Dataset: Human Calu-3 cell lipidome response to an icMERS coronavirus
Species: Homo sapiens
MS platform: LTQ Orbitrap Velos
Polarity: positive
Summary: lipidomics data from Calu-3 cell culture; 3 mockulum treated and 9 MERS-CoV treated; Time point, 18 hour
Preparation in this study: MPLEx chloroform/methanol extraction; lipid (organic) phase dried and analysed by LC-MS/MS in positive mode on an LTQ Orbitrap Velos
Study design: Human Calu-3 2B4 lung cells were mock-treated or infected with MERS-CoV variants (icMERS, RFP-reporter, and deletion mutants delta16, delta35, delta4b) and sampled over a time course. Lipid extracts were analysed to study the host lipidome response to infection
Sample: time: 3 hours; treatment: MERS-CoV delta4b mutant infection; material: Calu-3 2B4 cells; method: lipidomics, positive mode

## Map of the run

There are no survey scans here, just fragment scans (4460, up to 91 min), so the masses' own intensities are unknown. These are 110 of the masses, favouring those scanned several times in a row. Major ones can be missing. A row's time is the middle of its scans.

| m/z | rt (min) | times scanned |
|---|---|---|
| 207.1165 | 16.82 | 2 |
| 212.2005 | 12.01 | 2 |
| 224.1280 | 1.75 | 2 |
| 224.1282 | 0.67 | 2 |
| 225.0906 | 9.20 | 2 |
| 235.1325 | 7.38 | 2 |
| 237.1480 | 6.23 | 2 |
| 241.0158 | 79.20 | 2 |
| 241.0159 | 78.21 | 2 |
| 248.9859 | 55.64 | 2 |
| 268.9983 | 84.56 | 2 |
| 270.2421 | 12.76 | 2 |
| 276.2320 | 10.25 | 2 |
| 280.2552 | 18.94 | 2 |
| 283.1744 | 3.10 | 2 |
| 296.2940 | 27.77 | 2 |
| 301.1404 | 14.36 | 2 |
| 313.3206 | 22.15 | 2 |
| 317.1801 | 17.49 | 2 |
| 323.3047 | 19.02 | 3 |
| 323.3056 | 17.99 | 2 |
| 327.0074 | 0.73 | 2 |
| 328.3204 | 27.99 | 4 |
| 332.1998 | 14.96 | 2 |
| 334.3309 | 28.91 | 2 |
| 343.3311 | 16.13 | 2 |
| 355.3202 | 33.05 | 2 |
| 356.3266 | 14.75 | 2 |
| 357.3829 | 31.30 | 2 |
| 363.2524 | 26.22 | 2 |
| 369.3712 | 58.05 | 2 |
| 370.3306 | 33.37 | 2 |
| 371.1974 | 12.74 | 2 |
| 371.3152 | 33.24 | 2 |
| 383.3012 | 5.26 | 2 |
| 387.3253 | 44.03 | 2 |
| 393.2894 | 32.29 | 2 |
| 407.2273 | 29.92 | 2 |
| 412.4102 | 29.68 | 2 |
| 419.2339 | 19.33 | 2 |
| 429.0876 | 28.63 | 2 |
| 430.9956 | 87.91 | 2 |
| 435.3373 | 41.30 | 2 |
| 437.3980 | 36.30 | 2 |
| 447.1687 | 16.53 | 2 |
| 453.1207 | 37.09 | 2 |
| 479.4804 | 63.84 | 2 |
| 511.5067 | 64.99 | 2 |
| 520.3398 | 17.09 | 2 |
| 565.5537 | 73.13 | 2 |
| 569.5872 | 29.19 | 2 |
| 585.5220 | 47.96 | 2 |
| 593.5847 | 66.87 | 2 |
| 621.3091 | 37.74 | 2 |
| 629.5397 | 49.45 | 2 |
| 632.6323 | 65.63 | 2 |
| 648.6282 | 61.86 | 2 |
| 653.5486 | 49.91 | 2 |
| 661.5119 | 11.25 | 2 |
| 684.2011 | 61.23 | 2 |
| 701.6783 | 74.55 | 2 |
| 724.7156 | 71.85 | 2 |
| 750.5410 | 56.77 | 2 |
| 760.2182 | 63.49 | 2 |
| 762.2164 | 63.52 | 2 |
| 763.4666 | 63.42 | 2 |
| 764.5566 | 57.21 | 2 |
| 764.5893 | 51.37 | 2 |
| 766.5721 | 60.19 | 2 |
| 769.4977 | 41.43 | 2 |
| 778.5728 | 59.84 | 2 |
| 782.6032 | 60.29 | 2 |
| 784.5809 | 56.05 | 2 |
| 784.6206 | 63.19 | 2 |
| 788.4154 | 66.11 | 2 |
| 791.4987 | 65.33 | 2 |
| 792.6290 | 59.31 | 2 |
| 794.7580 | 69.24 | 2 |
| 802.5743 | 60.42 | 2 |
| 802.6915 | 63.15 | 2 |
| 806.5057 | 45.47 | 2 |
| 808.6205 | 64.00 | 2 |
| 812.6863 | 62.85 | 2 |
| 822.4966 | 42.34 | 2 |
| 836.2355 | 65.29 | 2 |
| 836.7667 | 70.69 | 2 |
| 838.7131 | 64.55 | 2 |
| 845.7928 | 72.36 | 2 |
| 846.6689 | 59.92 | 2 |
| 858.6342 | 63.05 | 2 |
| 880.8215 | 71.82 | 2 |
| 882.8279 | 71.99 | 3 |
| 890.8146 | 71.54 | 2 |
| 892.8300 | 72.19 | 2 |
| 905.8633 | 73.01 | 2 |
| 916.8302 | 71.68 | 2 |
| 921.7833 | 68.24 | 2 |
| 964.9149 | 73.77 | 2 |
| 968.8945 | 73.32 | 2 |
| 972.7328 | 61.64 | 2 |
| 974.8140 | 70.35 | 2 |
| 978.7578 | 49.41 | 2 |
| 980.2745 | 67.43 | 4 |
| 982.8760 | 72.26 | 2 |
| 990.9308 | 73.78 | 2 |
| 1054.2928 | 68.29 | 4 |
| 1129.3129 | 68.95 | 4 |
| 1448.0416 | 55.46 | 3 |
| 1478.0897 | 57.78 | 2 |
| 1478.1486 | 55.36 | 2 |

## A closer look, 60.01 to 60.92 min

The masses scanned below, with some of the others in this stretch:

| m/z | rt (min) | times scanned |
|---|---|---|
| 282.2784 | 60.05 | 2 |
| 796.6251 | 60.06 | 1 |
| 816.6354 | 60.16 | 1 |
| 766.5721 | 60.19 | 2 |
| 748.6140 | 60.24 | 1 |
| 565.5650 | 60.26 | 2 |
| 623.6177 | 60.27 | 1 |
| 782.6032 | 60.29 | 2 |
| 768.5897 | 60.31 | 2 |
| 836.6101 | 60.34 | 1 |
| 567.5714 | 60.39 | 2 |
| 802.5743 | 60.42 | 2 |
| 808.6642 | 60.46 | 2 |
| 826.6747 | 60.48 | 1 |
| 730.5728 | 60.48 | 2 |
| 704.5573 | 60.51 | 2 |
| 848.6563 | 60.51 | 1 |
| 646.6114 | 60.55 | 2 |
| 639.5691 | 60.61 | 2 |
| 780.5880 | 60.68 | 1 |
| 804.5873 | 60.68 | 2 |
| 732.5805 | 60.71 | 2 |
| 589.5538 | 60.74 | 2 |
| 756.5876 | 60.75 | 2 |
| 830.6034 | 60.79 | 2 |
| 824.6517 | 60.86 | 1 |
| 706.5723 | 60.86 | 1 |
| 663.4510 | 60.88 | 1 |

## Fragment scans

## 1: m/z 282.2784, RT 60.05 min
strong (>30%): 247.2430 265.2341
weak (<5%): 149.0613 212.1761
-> The ion is C18H36NO+. This scan alone may not settle the call. Some main peaks are unassigned, so the spectrum may be mixed.

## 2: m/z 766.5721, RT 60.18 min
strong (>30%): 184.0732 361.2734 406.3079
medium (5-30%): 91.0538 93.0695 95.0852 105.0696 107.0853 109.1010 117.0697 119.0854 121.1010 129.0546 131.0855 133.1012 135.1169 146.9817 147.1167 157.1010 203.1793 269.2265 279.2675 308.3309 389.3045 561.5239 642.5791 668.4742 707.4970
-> The ion is C44H81NO7P+.
Peak formulas, by exact mass:
707.4970: C41H72O7P+ loss of C3H9N
668.4742: C38H69O7P+•
642.5791: C42H76NO3+
561.5239: C37H69O3+
406.3079: C21H45NO4P+
389.3045: C25H41O3+
361.2734: C23H37O3+
308.3309: C21H42N+
279.2675: C19H35O+
269.2265: C20H29+
203.1793: C15H23+
184.0732: C5H15NO4P+
157.1010: C12H13+
147.1167: C11H15+
135.1169: C10H15+
133.1012: C10H13+
131.0855: C10H11+
129.0546: C6H9O3+
121.1010: C9H13+
119.0854: C9H11+
117.0697: C9H9+
109.1010: C8H13+
107.0853: C8H11+
105.0696: C8H9+
95.0852: C7H11+
93.0695: C7H9+
91.0538: C7H7+

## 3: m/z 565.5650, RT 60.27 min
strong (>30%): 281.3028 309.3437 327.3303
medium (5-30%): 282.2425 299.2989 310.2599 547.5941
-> The ion is C36H73N2O2+. This scan alone may not settle the call. Some main peaks are unassigned, so the spectrum may be mixed.

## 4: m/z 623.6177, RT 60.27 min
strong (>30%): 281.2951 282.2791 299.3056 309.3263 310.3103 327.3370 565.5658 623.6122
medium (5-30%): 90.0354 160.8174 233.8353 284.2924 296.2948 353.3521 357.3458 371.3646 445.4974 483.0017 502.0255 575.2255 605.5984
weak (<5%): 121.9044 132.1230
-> Best ion formula, uncertain: C38H79N4O2+. This scan alone may not settle the call.
Chance of each structure for C38H78N4O2 [M+H]+:
CCCCCCCCCCCCCCCC(=O)NCCNCCNCCNC(=O)CCCCCCCCCCCCCCC (0.27)
something else (0.73)
Peak formulas, by exact mass:
623.6122: precursor
565.5658: C36H73N2O2+ loss of C2H6N2
357.3458: C21H45N2O2+
353.3521: C22H45N2O+
327.3370: C20H43N2O+
310.3103: C20H40NO+
309.3263: C20H41N2+
299.3056: C18H39N2O+
296.2948: C19H38NO+
282.2791: C18H36NO+
281.2951: C18H37N2+

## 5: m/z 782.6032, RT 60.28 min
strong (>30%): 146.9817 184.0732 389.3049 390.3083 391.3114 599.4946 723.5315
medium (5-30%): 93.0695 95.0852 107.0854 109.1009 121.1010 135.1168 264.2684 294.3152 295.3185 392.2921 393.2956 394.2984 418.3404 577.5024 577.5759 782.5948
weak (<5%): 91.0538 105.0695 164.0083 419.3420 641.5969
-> Best ion formula, uncertain: C45H85NO7P+. This scan alone may not settle the call.
Peak formulas, by exact mass:
723.5315: C42H76O7P+ loss of C3H9N
641.5969: C40H82O3P+
392.2921: C20H43NO4P+
389.3049: C25H41O3+
294.3152: C20H40N+
264.2684: C18H34N+
184.0732: C5H15NO4P+
135.1168: C10H15+
121.1010: C9H13+
109.1009: C8H13+
107.0854: C8H11+
105.0695: C8H9+
95.0852: C7H11+
93.0695: C7H9+
91.0538: C7H7+

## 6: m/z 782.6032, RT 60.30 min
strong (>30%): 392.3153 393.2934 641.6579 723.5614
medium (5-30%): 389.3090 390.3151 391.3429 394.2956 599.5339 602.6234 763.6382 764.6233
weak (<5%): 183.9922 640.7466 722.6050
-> Best ion formula, uncertain: C45H85NO7P+. This scan alone may not settle the call.

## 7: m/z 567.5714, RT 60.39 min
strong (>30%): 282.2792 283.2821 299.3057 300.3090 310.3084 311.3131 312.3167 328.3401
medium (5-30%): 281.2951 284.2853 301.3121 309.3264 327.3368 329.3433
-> The ion is C36H73N2O2+. What was isolated is the M+2 isotope of that ion.

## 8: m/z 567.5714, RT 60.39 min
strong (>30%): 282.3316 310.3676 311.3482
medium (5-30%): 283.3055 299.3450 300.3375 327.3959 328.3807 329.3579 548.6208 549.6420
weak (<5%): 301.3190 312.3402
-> Best ion formula, uncertain: C36H73N2O2+. What was isolated is the M+2 isotope of that ion.

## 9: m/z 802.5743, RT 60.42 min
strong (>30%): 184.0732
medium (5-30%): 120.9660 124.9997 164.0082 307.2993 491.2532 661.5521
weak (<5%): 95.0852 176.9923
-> Best ion formula, uncertain: C45H82NNaO7P+. This scan alone may not settle the call.
Peak formulas, by exact mass:
661.5521: C43H74NaO3+
491.2532: C25H41NaO6P+
307.2993: C21H39O+
164.0082: C2H8NNaO4P+

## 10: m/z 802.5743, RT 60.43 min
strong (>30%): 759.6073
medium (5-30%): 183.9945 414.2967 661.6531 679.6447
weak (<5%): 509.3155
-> Best ion formula, uncertain: C45H82NNaO7P+. This scan alone may not settle the call. Some main peaks are unassigned, so the spectrum may be mixed.

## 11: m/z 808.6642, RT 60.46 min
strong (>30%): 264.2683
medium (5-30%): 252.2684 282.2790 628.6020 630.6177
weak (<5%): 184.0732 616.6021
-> [M+H]+ of HexCer 18:1;O2/24:2, C48H89NO8 (rule-based lipid annotation).
Peak formulas, by exact mass:
630.6177: C42H80NO2+
628.6020: C42H78NO2+
616.6021: C41H78NO2+
282.2790: C18H36NO+
264.2683: C18H34N+
252.2684: C17H34N+

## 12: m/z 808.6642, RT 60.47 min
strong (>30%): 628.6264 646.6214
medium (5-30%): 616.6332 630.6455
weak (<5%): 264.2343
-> The ion is C48H90NO8+. This scan alone may not settle the call.

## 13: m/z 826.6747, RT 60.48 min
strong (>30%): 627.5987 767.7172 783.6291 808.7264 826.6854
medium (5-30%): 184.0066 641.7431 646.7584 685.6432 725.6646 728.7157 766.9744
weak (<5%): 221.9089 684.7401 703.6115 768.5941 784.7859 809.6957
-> Best ion formula, uncertain: C48H92NO9+. This scan alone may not settle the call.

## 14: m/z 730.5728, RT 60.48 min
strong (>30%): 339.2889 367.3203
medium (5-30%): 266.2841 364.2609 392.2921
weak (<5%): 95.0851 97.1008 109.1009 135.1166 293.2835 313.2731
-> The ion is C41H81NO7P+.
Peak formulas, by exact mass:
392.2921: C20H43NO4P+
367.3203: C23H43O3+
364.2609: C18H39NO4P+
339.2889: C21H39O3+
313.2731: C19H37O3+
266.2841: C18H36N+
95.0851: C7H11+

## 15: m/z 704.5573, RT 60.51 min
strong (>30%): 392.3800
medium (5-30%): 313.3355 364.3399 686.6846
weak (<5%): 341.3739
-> Best ion formula, uncertain: C39H79NO7P+. This scan alone may not settle the call.

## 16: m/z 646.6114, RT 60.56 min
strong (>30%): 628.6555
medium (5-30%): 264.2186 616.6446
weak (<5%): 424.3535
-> The ion is C42H80NO3+. This scan alone may not settle the call. Some main peaks are unassigned, so the spectrum may be mixed.

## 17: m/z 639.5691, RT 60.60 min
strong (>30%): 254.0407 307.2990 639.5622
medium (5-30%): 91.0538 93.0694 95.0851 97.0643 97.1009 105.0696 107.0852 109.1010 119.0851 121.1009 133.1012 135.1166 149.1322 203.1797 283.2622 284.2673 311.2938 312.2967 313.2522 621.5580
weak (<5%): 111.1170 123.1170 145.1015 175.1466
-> Best ion formula, uncertain: C43H75O3+.
Peak formulas, by exact mass:
621.5580: C43H73O2+ loss of H2O
313.2522: C22H33O+
311.2938: C20H39O2+
307.2990: C21H39O+
283.2622: C18H35O2+
203.1797: C15H23+
149.1322: C11H17+
135.1166: C10H15+
133.1012: C10H13+
123.1170: C9H15+
121.1009: C9H13+
119.0851: C9H11+
109.1010: C8H13+
107.0852: C8H11+
105.0696: C8H9+
97.1009: C7H13+
97.0643: C6H9O+
95.0851: C7H11+
93.0694: C7H9+
91.0538: C7H7+

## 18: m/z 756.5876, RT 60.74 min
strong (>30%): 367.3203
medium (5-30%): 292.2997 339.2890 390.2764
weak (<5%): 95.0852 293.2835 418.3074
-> The ion is C43H83NO7P+. Likely class: Glycerophospholipids.
Peak formulas, by exact mass:
418.3074: C22H45NO4P+
390.2764: C20H41NO4P+
367.3203: C23H43O3+
339.2890: C21H39O3+
292.2997: C20H38N+

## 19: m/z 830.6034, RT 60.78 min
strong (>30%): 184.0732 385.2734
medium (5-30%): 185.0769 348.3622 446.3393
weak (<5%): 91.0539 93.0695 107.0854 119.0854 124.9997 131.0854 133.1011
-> The ion is C49H85NO7P+. Likely class: Glycerophospholipids.
Peak formulas, by exact mass:
385.2734: C25H37O3+
348.3622: C24H46N+
184.0732: C5H15NO4P+
119.0854: C9H11+
93.0695: C7H9+
91.0539: C7H7+

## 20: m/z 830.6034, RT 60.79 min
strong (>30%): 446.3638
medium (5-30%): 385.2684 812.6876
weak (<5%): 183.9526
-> The ion is C49H85NO7P+. This scan alone may not settle the call.
Peak formulas, by exact mass:
446.3638: C28H48NO3+

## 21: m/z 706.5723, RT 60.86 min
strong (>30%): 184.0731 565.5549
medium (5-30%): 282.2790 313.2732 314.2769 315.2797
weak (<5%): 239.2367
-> The ion is C39H81NO7P+.
Peak formulas, by exact mass:
565.5549: C37H73O3+
313.2732: C19H37O3+
282.2790: C18H36NO+
239.2367: C16H31O+
184.0731: C5H15NO4P+

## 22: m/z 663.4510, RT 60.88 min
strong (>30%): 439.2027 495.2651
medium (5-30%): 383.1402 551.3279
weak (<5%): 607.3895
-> Neutral formula C42H63O4P ([M+H]+); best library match Tris(2,4-di-tert-butylphenyl)phosphate, SMILES CC(C)(C)c1ccc(OP(=O)(Oc2ccc(C(C)(C)C)cc2C(C)(C)C)Oc2ccc(C(C)(C)C)cc2C(C)(C)C)c(C(C)(C)C)c1.
Peak formulas, by exact mass:
607.3895: C38H56O4P+ loss of C4H8
551.3279: C34H48O4P+
495.2651: C30H40O4P+
439.2027: C26H32O4P+
383.1402: C22H24O4P+

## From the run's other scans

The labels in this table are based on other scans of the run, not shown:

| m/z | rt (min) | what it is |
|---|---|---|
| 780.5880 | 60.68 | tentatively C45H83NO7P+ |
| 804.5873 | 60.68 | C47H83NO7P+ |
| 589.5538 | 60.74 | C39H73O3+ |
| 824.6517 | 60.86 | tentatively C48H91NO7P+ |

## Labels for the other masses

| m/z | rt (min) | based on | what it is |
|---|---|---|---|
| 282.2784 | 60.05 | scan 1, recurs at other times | probably C18H36NO+ (the spectrum may be mixed) (perhaps background, or a peak's tail) |
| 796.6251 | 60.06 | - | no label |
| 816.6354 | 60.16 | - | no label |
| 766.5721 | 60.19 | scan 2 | C44H81NO7P+ |
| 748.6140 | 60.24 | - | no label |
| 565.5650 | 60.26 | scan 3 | probably C36H73N2O2+ (the spectrum may be mixed) |
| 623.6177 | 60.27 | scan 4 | tentatively C38H79N4O2+ |
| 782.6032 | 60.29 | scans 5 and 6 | tentatively C45H85NO7P+ |
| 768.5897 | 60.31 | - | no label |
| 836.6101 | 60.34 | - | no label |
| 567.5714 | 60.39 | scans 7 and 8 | perhaps an isotope peak of C36H73N2O2+ |
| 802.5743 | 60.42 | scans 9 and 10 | tentatively C45H82NNaO7P+ |
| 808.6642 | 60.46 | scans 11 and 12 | HexCer 18:1;O2/24:2, C48H89NO8 [M+H]+ |
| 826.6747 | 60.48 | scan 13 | tentatively C48H92NO9+ |
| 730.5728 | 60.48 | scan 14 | C41H81NO7P+ |
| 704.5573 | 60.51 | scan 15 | tentatively C39H79NO7P+ |
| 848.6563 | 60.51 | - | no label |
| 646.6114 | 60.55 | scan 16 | probably C42H80NO3+ (the spectrum may be mixed) |
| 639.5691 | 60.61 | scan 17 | tentatively C43H75O3+ |
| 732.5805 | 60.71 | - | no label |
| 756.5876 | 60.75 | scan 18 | C43H83NO7P+ |
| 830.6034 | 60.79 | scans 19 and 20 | C49H85NO7P+ |
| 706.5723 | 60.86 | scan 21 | C39H81NO7P+ |
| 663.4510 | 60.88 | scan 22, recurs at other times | putatively Tris(2,4-di-tert-butylphenyl)phosphate, C42H63O4P [M+H]+, usually a lab contaminant (perhaps background, or a peak's tail) |